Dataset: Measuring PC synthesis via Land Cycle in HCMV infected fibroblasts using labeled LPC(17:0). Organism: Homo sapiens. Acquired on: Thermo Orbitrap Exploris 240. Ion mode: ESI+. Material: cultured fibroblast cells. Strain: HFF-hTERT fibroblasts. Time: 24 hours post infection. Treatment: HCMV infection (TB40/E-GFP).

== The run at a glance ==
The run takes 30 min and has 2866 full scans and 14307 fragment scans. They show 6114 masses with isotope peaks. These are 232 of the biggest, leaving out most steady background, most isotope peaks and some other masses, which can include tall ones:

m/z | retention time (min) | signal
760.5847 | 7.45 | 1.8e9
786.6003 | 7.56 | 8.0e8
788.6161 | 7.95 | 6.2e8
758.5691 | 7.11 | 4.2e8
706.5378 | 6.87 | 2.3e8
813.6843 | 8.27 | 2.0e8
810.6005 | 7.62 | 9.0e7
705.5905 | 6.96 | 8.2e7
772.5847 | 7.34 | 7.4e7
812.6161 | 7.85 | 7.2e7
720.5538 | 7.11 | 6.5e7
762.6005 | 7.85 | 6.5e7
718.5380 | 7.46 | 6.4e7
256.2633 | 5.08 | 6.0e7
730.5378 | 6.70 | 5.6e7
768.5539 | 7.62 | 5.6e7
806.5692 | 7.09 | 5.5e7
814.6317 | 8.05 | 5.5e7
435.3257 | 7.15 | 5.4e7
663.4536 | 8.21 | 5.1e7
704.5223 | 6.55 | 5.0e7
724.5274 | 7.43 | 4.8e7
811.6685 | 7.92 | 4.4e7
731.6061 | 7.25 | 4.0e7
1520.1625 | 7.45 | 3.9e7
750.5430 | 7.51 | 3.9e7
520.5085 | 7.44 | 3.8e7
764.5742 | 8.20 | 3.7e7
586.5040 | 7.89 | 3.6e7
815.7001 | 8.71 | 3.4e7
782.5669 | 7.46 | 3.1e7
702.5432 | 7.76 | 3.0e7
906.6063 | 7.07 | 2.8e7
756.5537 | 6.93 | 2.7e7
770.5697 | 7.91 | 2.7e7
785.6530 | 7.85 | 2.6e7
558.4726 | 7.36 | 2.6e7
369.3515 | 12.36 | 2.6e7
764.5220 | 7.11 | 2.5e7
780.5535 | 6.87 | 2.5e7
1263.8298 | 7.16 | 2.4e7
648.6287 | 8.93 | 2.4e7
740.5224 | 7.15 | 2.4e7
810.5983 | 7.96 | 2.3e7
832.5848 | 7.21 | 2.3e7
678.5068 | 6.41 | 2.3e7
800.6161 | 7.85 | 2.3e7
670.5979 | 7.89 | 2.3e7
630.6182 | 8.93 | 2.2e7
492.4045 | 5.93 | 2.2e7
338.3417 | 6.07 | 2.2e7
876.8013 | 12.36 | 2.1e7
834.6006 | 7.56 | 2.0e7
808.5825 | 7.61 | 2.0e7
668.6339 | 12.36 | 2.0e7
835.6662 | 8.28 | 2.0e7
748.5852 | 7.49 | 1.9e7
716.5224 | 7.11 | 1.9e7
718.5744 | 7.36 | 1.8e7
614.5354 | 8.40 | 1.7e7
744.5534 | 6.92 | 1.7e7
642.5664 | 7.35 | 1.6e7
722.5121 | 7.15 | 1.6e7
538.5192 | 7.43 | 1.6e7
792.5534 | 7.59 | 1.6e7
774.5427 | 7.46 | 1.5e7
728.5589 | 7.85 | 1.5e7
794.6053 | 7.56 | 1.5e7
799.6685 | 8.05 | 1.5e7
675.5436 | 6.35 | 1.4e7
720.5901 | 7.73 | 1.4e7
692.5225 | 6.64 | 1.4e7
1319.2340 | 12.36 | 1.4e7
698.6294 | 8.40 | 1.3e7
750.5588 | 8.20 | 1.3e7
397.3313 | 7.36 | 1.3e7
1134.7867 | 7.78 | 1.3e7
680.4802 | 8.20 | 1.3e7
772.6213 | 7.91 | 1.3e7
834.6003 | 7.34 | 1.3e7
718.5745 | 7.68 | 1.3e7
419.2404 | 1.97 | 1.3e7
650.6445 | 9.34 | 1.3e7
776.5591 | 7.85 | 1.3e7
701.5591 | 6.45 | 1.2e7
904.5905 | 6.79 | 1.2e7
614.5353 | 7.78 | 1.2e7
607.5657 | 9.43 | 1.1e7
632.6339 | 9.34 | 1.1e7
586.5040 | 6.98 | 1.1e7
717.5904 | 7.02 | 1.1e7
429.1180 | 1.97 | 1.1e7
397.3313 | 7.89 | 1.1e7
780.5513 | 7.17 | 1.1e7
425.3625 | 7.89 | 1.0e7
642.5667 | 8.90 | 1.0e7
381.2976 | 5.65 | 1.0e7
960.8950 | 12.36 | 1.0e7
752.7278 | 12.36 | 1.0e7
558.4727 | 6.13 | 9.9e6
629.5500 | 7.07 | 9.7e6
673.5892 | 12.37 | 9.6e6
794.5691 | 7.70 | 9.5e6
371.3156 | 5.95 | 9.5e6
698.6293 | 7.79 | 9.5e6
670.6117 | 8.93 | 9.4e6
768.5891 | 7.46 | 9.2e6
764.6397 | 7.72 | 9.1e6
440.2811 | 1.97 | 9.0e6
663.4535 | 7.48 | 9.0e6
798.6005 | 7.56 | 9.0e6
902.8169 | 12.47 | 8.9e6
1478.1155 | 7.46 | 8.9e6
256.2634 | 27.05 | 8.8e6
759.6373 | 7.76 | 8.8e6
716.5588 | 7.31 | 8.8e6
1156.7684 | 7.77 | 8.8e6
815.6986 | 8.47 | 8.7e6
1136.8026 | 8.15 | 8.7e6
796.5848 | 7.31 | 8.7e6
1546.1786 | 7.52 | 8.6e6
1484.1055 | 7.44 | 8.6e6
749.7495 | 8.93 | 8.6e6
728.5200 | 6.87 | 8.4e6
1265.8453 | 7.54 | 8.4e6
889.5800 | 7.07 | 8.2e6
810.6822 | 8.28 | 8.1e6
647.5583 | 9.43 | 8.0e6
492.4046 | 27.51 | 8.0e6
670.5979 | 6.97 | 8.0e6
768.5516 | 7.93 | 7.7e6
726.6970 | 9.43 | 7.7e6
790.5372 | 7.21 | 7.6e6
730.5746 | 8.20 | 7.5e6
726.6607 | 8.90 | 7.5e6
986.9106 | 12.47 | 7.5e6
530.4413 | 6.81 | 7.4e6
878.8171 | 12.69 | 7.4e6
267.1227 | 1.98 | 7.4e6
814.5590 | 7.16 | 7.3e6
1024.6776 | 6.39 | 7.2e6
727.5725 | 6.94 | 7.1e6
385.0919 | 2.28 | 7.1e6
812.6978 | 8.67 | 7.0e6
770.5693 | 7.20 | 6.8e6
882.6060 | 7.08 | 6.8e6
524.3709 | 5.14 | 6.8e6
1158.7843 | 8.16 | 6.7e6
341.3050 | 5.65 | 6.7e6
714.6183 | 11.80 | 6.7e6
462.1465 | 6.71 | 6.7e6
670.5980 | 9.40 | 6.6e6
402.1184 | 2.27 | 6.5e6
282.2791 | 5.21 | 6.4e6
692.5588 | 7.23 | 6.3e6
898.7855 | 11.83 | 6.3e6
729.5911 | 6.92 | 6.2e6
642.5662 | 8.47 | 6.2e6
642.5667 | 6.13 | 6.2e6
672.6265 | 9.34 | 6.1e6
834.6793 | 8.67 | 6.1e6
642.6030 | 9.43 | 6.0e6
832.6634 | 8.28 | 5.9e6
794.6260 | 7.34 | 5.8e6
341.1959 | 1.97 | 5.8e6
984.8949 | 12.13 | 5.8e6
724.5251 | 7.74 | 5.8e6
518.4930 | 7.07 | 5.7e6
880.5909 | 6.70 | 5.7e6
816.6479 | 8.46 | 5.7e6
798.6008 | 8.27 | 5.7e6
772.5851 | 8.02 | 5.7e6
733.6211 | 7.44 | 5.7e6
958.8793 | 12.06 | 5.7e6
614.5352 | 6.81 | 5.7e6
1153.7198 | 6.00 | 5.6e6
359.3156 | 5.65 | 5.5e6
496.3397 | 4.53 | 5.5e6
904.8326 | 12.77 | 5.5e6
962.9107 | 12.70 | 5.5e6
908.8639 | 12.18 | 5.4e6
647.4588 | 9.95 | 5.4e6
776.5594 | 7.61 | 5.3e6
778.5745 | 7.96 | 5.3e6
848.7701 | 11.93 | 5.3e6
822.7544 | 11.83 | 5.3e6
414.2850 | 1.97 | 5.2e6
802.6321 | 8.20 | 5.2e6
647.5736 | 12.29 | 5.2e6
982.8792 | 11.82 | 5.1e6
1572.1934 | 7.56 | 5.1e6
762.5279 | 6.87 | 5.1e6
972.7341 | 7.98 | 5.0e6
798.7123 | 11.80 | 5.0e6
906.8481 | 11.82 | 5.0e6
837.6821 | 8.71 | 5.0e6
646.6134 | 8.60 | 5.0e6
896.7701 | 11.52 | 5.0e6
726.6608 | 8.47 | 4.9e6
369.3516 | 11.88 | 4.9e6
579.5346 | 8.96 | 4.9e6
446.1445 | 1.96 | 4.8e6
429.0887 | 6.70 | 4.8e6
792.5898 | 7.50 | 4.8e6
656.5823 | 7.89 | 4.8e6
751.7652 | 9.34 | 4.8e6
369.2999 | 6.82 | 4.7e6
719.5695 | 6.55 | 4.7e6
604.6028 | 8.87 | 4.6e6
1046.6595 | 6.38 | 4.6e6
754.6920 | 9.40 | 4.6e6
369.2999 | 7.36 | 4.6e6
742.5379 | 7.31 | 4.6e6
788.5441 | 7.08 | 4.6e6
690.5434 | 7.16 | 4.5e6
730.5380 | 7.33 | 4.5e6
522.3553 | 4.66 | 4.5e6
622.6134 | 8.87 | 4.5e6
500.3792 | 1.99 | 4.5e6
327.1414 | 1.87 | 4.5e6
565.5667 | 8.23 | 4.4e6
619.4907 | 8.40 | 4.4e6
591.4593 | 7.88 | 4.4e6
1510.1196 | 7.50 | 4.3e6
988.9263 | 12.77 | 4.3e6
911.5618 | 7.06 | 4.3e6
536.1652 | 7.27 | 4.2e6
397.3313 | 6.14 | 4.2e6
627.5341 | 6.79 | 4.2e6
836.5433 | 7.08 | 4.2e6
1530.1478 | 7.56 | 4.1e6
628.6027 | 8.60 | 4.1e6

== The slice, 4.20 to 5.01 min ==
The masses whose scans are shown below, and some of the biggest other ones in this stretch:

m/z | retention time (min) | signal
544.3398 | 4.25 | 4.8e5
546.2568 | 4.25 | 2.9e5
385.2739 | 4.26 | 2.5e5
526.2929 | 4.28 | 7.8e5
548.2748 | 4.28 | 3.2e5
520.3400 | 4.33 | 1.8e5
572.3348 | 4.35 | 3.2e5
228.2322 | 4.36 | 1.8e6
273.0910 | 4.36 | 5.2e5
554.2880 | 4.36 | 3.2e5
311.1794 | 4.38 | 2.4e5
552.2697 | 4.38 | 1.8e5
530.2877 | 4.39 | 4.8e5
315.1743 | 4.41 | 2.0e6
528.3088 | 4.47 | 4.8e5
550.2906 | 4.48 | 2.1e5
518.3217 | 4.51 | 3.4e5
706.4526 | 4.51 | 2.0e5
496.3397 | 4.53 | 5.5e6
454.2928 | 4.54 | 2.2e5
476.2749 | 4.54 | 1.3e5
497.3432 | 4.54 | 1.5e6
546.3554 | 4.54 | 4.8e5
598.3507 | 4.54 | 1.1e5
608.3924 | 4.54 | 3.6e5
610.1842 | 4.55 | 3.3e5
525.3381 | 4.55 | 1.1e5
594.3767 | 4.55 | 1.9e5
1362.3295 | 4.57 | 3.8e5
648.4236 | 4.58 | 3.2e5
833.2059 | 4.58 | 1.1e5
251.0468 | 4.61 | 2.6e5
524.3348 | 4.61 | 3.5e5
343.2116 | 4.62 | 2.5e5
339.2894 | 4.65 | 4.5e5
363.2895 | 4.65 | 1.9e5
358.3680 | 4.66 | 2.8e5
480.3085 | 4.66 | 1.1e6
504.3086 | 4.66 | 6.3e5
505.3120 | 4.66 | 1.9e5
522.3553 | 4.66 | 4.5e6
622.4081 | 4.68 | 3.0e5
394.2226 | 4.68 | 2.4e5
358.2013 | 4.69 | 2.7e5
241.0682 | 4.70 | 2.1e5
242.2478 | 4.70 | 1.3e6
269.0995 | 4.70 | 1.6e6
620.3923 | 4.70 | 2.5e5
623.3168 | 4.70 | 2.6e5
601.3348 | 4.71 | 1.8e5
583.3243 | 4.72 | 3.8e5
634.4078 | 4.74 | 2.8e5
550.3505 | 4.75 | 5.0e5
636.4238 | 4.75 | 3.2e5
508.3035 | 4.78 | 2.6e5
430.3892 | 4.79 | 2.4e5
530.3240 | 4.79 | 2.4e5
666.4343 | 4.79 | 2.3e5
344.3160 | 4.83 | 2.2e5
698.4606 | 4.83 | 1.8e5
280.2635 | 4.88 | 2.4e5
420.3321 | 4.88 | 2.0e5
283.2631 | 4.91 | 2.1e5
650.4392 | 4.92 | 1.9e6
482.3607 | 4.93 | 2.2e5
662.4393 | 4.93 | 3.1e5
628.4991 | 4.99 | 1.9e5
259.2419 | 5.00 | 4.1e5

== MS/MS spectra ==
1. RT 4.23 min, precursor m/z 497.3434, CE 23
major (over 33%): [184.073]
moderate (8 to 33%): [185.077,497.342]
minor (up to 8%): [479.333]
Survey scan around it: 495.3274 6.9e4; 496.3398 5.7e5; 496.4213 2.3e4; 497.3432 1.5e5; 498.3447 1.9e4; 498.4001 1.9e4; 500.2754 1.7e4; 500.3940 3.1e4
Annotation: Best ion formula, uncertain: C24H51NO7P+. The selected precursor is its M+1 isotope peak. Confidence 0.86.

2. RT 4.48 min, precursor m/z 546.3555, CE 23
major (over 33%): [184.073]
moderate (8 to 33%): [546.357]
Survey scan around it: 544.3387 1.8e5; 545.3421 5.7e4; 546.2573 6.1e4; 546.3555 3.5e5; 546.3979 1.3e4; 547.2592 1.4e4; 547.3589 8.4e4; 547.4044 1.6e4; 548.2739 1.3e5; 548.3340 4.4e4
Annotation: Ion formula C28H53NO7P+; adduct and structure open. Confidence 0.99.
Assigned peaks:
  184.073: C5H15NO4P+
  546.357: C28H53NO7P+ (precursor)

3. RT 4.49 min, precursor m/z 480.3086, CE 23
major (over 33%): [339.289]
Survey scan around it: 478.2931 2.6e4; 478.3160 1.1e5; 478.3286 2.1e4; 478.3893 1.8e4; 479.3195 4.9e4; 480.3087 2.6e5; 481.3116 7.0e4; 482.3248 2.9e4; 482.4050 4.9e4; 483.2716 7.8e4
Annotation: Lipid: LPE 18:1 (C23H46NO7P, [M+H]+).
Assigned peaks:
  339.289: C21H39O3+

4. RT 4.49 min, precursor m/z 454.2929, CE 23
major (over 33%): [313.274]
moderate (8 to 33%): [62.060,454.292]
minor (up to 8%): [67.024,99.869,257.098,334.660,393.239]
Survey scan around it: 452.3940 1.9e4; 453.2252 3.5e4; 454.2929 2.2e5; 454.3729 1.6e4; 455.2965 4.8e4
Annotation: Level 3: LPE 16:0 | C21H44NO7P | [M+H]+.
Assigned peaks:
  62.060: C2H8NO+
  313.274: C19H37O3+
  393.239: C19H38O6P+ (C2H7NO lost)
  454.292: C21H45NO7P+ (precursor)

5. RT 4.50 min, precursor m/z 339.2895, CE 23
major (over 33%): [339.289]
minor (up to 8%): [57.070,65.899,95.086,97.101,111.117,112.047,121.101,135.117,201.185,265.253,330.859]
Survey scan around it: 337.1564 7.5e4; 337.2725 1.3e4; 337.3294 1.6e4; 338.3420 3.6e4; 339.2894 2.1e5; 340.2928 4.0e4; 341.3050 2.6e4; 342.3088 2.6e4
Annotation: Ion formula C21H39O3+; adduct and structure open. May be an in-source fragment. Confidence 0.98.
Assigned peaks:
  57.070: C4H9+
  95.086: C7H11+
  97.101: C7H13+
  111.117: C8H15+
  121.101: C9H13+
  135.117: C10H15+
  201.185: C12H25O2+
  265.253: C18H33O+ (C3H6O2 lost)
  339.289: C21H39O3+ (precursor)

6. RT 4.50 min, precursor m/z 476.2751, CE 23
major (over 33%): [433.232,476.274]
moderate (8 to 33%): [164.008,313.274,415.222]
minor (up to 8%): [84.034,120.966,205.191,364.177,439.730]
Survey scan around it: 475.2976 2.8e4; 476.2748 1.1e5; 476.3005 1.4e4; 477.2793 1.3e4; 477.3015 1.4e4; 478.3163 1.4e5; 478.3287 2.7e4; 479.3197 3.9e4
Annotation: Appears at about the same time as scan 4, and the two masses fit one molecule, C21H44NO7P, as [M+H]+ there and [M+Na]+ here. LPE 16:0, C21H44NO7P, [M+Na]+ (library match). The spectrum gives chain length, not branching or attachment site.
Assigned peaks:
  164.008: C2H8NNaO4P+
  313.274: C19H37O3+
  415.222: C19H37NaO6P+ (C2H7NO lost)
  433.232: C19H39NaO7P+ (C2H5N lost)
  476.274: C21H44NNaO7P+ (precursor)

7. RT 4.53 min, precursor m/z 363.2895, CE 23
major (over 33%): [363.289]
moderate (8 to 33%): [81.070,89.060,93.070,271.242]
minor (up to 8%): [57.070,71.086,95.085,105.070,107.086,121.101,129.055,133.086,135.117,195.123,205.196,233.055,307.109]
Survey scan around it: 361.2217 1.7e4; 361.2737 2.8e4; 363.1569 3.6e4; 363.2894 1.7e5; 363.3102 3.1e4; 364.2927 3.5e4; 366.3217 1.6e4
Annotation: Best ion formula, uncertain: C23H39O3+. Confidence 0.84.
Chance of each structure for C23H38O3 [M+H]+:
  CC1(C2CCC3C4CCC5CC(O)CCC5(C)C4CCC32C)OCCO1 0.15
  CC(=O)COC1CCC2C3CCC4CC(C)(O)CCC4(C)C3CCC12C 0.03
  something else 0.82
Assigned peaks:
  57.070: C4H9+
  71.086: C5H11+
  81.070: C6H9+
  93.070: C7H9+
  95.085: C7H11+
  105.070: C8H9+
  107.086: C8H11+
  121.101: C9H13+
  129.055: C6H9O3+
  135.117: C10H15+
  205.196: C15H25+
  271.242: C20H31+ (C3H8O3 lost)
  363.289: C23H39O3+ (precursor)

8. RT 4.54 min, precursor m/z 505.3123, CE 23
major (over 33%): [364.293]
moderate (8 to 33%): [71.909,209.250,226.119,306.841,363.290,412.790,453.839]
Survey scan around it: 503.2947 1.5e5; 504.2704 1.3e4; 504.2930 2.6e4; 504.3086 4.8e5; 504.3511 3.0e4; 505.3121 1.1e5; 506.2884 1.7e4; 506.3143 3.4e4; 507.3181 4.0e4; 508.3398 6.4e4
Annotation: Best ion formula, uncertain: C25H47NO7P+. The selected precursor is its M+1 isotope peak.

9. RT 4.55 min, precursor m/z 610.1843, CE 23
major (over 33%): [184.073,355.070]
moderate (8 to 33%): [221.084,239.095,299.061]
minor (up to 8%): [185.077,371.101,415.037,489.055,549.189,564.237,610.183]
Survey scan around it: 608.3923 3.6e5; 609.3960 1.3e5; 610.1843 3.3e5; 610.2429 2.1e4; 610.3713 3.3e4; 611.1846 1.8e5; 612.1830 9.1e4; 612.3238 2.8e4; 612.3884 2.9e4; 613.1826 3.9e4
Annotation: Likely siloxane background ion. Confidence 0.95.

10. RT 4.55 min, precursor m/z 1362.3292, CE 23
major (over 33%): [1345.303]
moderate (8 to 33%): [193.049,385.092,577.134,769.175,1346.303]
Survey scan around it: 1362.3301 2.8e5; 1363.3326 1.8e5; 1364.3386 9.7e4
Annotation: Tentatively O=C1OCCOC(=O)c2ccc(cc2)C(=O)OCCOC(=O)c2ccc(cc2)C(=O)OCCOC(=O)c2ccc(cc2)C(=O)OCCOC(=O)c2ccc(cc2)C(=O)OCCOC(=O)c2ccc(cc2)C(=O)OCCOC(=O)c2ccc(cc2)C(=O)OCCOC(=O)c2ccc1cc2 or a related isomer (C70H56O28, [M+NH4]+). Confidence 0.51.
Chance of each structure for C70H56O28 [M+NH4]+:
  O=C1OCCOC(=O)c2ccc(cc2)C(=O)OCCOC(=O)c2ccc(cc2)C(=O)OCCOC(=O)c2ccc(cc2)C(=O)OCCOC(=O)c2ccc(cc2)C(=O)OCCOC(=O)c2ccc(cc2)C(=O)OCCOC(=O)c2ccc(cc2)C(=O)OCCOC(=O)c2ccc1cc2 0.18
  something else 0.82
Assigned peaks:
  193.049: C10H9O4+
  385.092: C20H17O8+
  1345.303: C70H57O28+ (NH3 lost)

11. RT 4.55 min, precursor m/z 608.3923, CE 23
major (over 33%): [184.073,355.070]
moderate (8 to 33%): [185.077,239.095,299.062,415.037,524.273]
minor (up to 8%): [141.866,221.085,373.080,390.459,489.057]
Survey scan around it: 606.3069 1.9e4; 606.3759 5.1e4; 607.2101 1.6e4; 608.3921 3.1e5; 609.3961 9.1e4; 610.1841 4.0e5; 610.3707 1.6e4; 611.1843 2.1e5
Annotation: Likely siloxane background ion. Confidence 0.95.

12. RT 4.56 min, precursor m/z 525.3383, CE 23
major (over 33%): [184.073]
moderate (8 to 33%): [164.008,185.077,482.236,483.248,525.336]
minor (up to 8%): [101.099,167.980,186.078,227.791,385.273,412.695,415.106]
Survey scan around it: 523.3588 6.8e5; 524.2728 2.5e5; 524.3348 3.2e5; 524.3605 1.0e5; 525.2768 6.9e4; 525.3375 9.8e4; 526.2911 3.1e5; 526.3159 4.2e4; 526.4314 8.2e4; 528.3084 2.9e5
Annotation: Best ion formula, uncertain: C25H51NO8P+. The selected precursor is its M+1 isotope peak. Confidence 0.76.

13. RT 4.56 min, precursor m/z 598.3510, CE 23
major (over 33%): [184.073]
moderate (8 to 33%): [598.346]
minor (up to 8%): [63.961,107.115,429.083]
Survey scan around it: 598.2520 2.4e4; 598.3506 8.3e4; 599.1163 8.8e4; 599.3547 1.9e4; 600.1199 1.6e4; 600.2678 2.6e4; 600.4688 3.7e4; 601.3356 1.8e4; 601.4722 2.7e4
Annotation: Best ion formula, uncertain: C31H53NO8P+.
Assigned peaks:
  184.073: C5H15NO4P+
  598.346: C31H53NO8P+ (precursor)

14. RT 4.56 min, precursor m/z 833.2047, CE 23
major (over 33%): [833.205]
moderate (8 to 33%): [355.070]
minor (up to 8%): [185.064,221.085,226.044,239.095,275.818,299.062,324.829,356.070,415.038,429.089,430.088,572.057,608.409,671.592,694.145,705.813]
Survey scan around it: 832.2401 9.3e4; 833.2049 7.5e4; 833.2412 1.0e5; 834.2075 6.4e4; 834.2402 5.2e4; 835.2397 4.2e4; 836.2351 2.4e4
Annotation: Likely siloxane background ion. A better scan would help confirm this. Confidence 0.93. The spectrum may be mixed.

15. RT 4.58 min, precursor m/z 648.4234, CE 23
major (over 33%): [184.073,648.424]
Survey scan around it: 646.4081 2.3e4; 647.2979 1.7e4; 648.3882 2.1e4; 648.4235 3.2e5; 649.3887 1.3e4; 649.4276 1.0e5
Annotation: C33H63NO9P+; most likely C33H64NO10P as [M+H-H2O]+. No structure assigned. A better scan would help confirm this. Confidence 0.76.
Assigned peaks:
  184.073: C5H15NO4P+
  648.424: C33H63NO9P+ (precursor)

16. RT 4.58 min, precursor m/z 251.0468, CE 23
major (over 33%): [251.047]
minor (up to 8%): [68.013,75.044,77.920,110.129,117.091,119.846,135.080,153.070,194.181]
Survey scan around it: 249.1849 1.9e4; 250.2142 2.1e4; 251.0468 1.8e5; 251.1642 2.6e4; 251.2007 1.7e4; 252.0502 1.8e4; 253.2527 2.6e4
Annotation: Losses from the precursor: H3PO4 to 153.070.

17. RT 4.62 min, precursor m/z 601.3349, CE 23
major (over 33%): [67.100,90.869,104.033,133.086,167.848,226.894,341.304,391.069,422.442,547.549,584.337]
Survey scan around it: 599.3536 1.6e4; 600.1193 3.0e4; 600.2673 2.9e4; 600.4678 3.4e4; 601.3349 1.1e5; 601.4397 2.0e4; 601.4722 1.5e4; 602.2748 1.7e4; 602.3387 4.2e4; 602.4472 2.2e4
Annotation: A weak lead: LPI 18:0, C27H53O12P, [M+H]+.

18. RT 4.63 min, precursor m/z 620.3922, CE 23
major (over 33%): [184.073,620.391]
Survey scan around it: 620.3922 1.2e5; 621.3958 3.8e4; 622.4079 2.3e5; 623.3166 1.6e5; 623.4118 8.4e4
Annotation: Ion formula C31H59NO9P+; adduct and structure open. Confidence 0.90.
Assigned peaks:
  184.073: C5H15NO4P+
  620.391: C31H59NO9P+ (precursor)

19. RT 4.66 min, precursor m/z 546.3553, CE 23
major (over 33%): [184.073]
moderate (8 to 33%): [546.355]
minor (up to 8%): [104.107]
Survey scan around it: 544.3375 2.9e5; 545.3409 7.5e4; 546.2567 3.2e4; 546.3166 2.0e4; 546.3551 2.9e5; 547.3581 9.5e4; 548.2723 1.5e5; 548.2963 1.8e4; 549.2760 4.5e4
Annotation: [M+H]+ of LPC 20:3, C28H52NO7P (rule-based lipid annotation). The chain is known only by its carbons and double bonds.
Assigned peaks:
  104.107: C5H14NO+
  184.073: C5H15NO4P+
  546.355: C28H53NO7P+ (precursor)

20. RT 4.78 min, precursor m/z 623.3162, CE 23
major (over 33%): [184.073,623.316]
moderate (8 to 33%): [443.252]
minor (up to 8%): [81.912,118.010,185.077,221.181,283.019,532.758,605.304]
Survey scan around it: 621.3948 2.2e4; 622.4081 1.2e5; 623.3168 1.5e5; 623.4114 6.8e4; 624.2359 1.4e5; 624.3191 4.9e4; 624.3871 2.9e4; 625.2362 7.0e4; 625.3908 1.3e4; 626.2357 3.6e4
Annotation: Elutes with scan 17, and the two masses fit one molecule, C27H53O12P, as [M+H]+ there and [M+Na]+ here. Going by this scan only: Losses from the precursor: H2O to 605.304, C6H12O6 to 443.252.

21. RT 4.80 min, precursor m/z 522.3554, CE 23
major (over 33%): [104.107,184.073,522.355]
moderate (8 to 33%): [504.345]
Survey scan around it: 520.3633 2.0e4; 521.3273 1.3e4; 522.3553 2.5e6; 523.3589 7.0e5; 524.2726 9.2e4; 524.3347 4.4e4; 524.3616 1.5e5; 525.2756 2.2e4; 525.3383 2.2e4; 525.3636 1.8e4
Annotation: Ion formula C26H53NO7P+; adduct and structure open. Confidence 1.00. Likely class: Glycerophospholipids.
Assigned peaks:
  104.107: C5H14NO+
  184.073: C5H15NO4P+
  504.345: C26H51NO6P+ (H2O lost)
  522.355: C26H53NO7P+ (precursor)

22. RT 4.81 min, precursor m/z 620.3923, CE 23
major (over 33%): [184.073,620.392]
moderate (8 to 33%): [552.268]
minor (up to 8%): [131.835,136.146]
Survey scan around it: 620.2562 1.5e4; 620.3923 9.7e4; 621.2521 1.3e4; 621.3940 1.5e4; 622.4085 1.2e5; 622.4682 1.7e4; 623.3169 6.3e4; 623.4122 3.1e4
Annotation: Best ion formula, uncertain: C31H59NO9P+. Confidence 0.82.
Assigned peaks:
  184.073: C5H15NO4P+
  620.392: C31H59NO9P+ (precursor)

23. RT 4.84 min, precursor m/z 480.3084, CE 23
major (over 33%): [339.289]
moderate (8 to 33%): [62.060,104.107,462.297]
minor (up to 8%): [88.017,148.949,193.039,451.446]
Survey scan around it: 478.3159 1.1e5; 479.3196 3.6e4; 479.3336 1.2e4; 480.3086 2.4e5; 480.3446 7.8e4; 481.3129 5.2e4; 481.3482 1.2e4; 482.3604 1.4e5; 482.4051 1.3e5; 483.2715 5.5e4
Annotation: Level 3: LPE 18:1 | C23H46NO7P | [M+H]+. Double-bond position and branching are not determined.
Assigned peaks:
  62.060: C2H8NO+
  339.289: C21H39O3+
  462.297: C23H45NO6P+ (H2O lost)

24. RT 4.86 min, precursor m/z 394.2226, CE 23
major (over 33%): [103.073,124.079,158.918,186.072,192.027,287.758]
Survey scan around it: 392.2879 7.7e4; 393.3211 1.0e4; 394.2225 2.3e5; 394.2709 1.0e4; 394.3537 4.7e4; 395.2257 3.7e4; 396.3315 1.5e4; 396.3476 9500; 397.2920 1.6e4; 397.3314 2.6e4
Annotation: Best ion formula, uncertain: C21H32NO6+. A better scan would help confirm this.

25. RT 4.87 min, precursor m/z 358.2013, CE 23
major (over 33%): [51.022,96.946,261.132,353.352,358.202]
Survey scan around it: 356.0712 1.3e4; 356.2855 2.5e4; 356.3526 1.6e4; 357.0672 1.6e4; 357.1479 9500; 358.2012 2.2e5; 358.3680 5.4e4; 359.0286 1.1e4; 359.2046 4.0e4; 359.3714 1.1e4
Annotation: Best ion formula, uncertain: C21H28NO4+.

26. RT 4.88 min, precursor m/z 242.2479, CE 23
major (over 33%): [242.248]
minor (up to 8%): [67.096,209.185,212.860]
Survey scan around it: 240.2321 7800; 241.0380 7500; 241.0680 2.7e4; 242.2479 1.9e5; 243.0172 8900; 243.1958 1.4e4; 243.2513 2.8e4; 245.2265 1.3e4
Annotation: Best ion formula, uncertain: C15H32NO+.

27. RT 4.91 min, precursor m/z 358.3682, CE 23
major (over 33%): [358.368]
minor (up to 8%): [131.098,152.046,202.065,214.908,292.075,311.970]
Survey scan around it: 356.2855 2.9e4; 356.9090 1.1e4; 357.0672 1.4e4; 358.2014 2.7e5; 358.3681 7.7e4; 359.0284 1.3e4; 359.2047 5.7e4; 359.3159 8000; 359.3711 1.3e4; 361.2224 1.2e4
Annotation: Best ion formula, uncertain: C22H48NO2+. The spectrum may be mixed.

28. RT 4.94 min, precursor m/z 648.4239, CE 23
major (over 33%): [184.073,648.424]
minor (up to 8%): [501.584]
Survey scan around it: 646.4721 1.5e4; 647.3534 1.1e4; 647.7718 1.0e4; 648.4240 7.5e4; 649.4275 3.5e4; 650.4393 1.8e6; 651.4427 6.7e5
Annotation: Best ion formula, uncertain: C33H63NO9P+. A better scan would help confirm this. Confidence 0.81.
Assigned peaks:
  184.073: C5H15NO4P+
  648.424: C33H63NO9P+ (precursor)

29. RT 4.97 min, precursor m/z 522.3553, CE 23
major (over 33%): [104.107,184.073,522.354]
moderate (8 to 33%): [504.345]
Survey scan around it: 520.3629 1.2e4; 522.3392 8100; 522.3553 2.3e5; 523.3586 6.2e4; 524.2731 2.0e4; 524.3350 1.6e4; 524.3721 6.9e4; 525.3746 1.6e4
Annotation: Ion formula C26H53NO7P+; adduct and structure open. Confidence 1.00.
Assigned peaks:
  104.107: C5H14NO+
  184.073: C5H15NO4P+
  504.345: C26H51NO6P+ (H2O lost)
  522.354: C26H53NO7P+ (precursor)

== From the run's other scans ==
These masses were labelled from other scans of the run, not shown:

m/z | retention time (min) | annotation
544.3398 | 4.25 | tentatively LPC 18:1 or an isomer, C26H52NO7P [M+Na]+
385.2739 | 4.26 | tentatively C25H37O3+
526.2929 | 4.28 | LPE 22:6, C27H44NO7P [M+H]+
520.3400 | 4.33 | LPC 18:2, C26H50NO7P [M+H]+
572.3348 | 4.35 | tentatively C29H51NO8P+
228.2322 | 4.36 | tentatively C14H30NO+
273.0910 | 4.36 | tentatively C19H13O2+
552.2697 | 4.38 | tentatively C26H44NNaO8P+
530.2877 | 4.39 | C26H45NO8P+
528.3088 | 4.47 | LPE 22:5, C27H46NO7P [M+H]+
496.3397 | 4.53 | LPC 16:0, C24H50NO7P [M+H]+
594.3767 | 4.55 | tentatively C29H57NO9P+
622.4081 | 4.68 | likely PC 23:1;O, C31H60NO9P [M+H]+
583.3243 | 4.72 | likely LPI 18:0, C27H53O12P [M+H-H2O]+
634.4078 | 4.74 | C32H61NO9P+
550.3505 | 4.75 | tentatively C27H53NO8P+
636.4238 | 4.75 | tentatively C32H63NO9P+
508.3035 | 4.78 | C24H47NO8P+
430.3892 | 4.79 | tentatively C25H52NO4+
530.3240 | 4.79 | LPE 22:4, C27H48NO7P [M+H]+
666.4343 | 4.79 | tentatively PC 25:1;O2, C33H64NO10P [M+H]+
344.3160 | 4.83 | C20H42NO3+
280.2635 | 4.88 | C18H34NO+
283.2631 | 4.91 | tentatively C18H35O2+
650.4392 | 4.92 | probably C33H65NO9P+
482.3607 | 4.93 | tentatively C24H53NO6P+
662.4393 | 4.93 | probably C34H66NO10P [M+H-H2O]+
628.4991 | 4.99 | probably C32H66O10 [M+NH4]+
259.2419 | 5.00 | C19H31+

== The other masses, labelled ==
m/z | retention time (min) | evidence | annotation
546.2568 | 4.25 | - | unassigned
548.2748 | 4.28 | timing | probably [M+Na]+ of the molecule that gives 526.2929 (LPE 22:6)
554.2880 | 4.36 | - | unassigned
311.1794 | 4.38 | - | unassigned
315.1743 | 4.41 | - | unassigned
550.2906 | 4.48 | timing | probably [M+Na]+ of the molecule that gives 528.3088 (LPE 22:5)
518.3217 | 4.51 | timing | probably [M+Na]+ of the molecule that gives 496.3397 (LPC 16:0)
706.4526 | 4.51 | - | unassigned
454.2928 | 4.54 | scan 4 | LPE 16:0, C21H44NO7P [M+H]+
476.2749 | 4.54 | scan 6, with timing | probably [M+Na]+ of the molecule that gives 454.2928 (LPE 16:0)
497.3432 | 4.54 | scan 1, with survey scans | probably an isotope peak of 496.3397
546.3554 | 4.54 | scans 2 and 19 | LPC 20:3, C28H52NO7P [M+H]+
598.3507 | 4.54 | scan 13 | tentatively C31H53NO8P+
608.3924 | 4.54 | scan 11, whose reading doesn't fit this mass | unassigned
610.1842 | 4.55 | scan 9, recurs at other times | probably a siloxane background ion (perhaps background, or a peak's tail)
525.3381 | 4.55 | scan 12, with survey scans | probably an isotope peak of 524.3348
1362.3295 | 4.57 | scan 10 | tentatively O=C1OCCOC(=O)c2ccc(cc2)C(=O)OCCOC(=O)c2ccc(cc2)C(=O)OCCOC(=O)c2ccc(cc2)C(=O)OCCOC(=O)c2ccc(cc2)C(=O)OCCOC(=O)c2ccc(cc2)C(=O)OCCOC(=O)c2ccc(cc2)C(=O)OCCOC(=O)c2ccc1cc2 or an isomer, C70H56O28 [M+NH4]+
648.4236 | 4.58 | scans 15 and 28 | probably C33H64NO10P [M+H-H2O]+
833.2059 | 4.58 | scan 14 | probably a siloxane background ion
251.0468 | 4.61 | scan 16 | unassigned
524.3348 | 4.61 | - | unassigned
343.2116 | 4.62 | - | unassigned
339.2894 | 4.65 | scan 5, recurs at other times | C21H39O3+ (perhaps background, or a peak's tail)
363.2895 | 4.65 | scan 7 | tentatively C23H39O3+
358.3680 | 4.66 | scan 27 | tentatively C22H48NO2+ (the spectrum may be mixed)
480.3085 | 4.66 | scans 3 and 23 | LPE 18:1, C23H46NO7P [M+H]+
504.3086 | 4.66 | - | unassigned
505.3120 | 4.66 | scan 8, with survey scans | probably an isotope peak of 504.3086
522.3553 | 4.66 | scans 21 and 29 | C26H53NO7P+
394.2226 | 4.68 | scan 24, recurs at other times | tentatively C21H32NO6+ (perhaps background, or a peak's tail)
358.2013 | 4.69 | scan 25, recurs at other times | tentatively C21H28NO4+ (perhaps background, or a peak's tail)
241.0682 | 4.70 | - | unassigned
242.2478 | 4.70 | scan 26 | tentatively C15H32NO+
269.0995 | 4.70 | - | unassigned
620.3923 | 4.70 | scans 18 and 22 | C31H59NO9P+
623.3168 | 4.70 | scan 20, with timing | probably [M+Na]+ of the molecule that gives 601.3348 (tentatively LPI 18:0)
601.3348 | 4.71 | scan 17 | tentatively LPI 18:0, C27H53O12P [M+H]+
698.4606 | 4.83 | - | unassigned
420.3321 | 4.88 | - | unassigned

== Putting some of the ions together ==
- At 4.28 min, 2 masses probably come from one molecule, LPE 22:6 (C27H44NO7P): 526.2929 [M+H]+ and 548.2748 [M+Na]+.
- At 4.47 min, 2 masses probably come from one molecule, LPE 22:5 (C27H46NO7P): 528.3088 [M+H]+ and 550.2906 [M+Na]+.
- At 4.53 min, 2 masses probably come from one molecule, LPC 16:0 (C24H50NO7P): 496.3397 [M+H]+ and 518.3217 [M+Na]+.
- At 4.54 min, 2 masses probably come from one molecule, LPE 16:0 (C21H44NO7P): 454.2928 [M+H]+ and 476.2749 [M+Na]+.
- At 4.71 min, 2 masses probably come from one molecule, tentatively LPI 18:0 (C27H53O12P): 601.3348 [M+H]+ and 623.3168 [M+Na]+.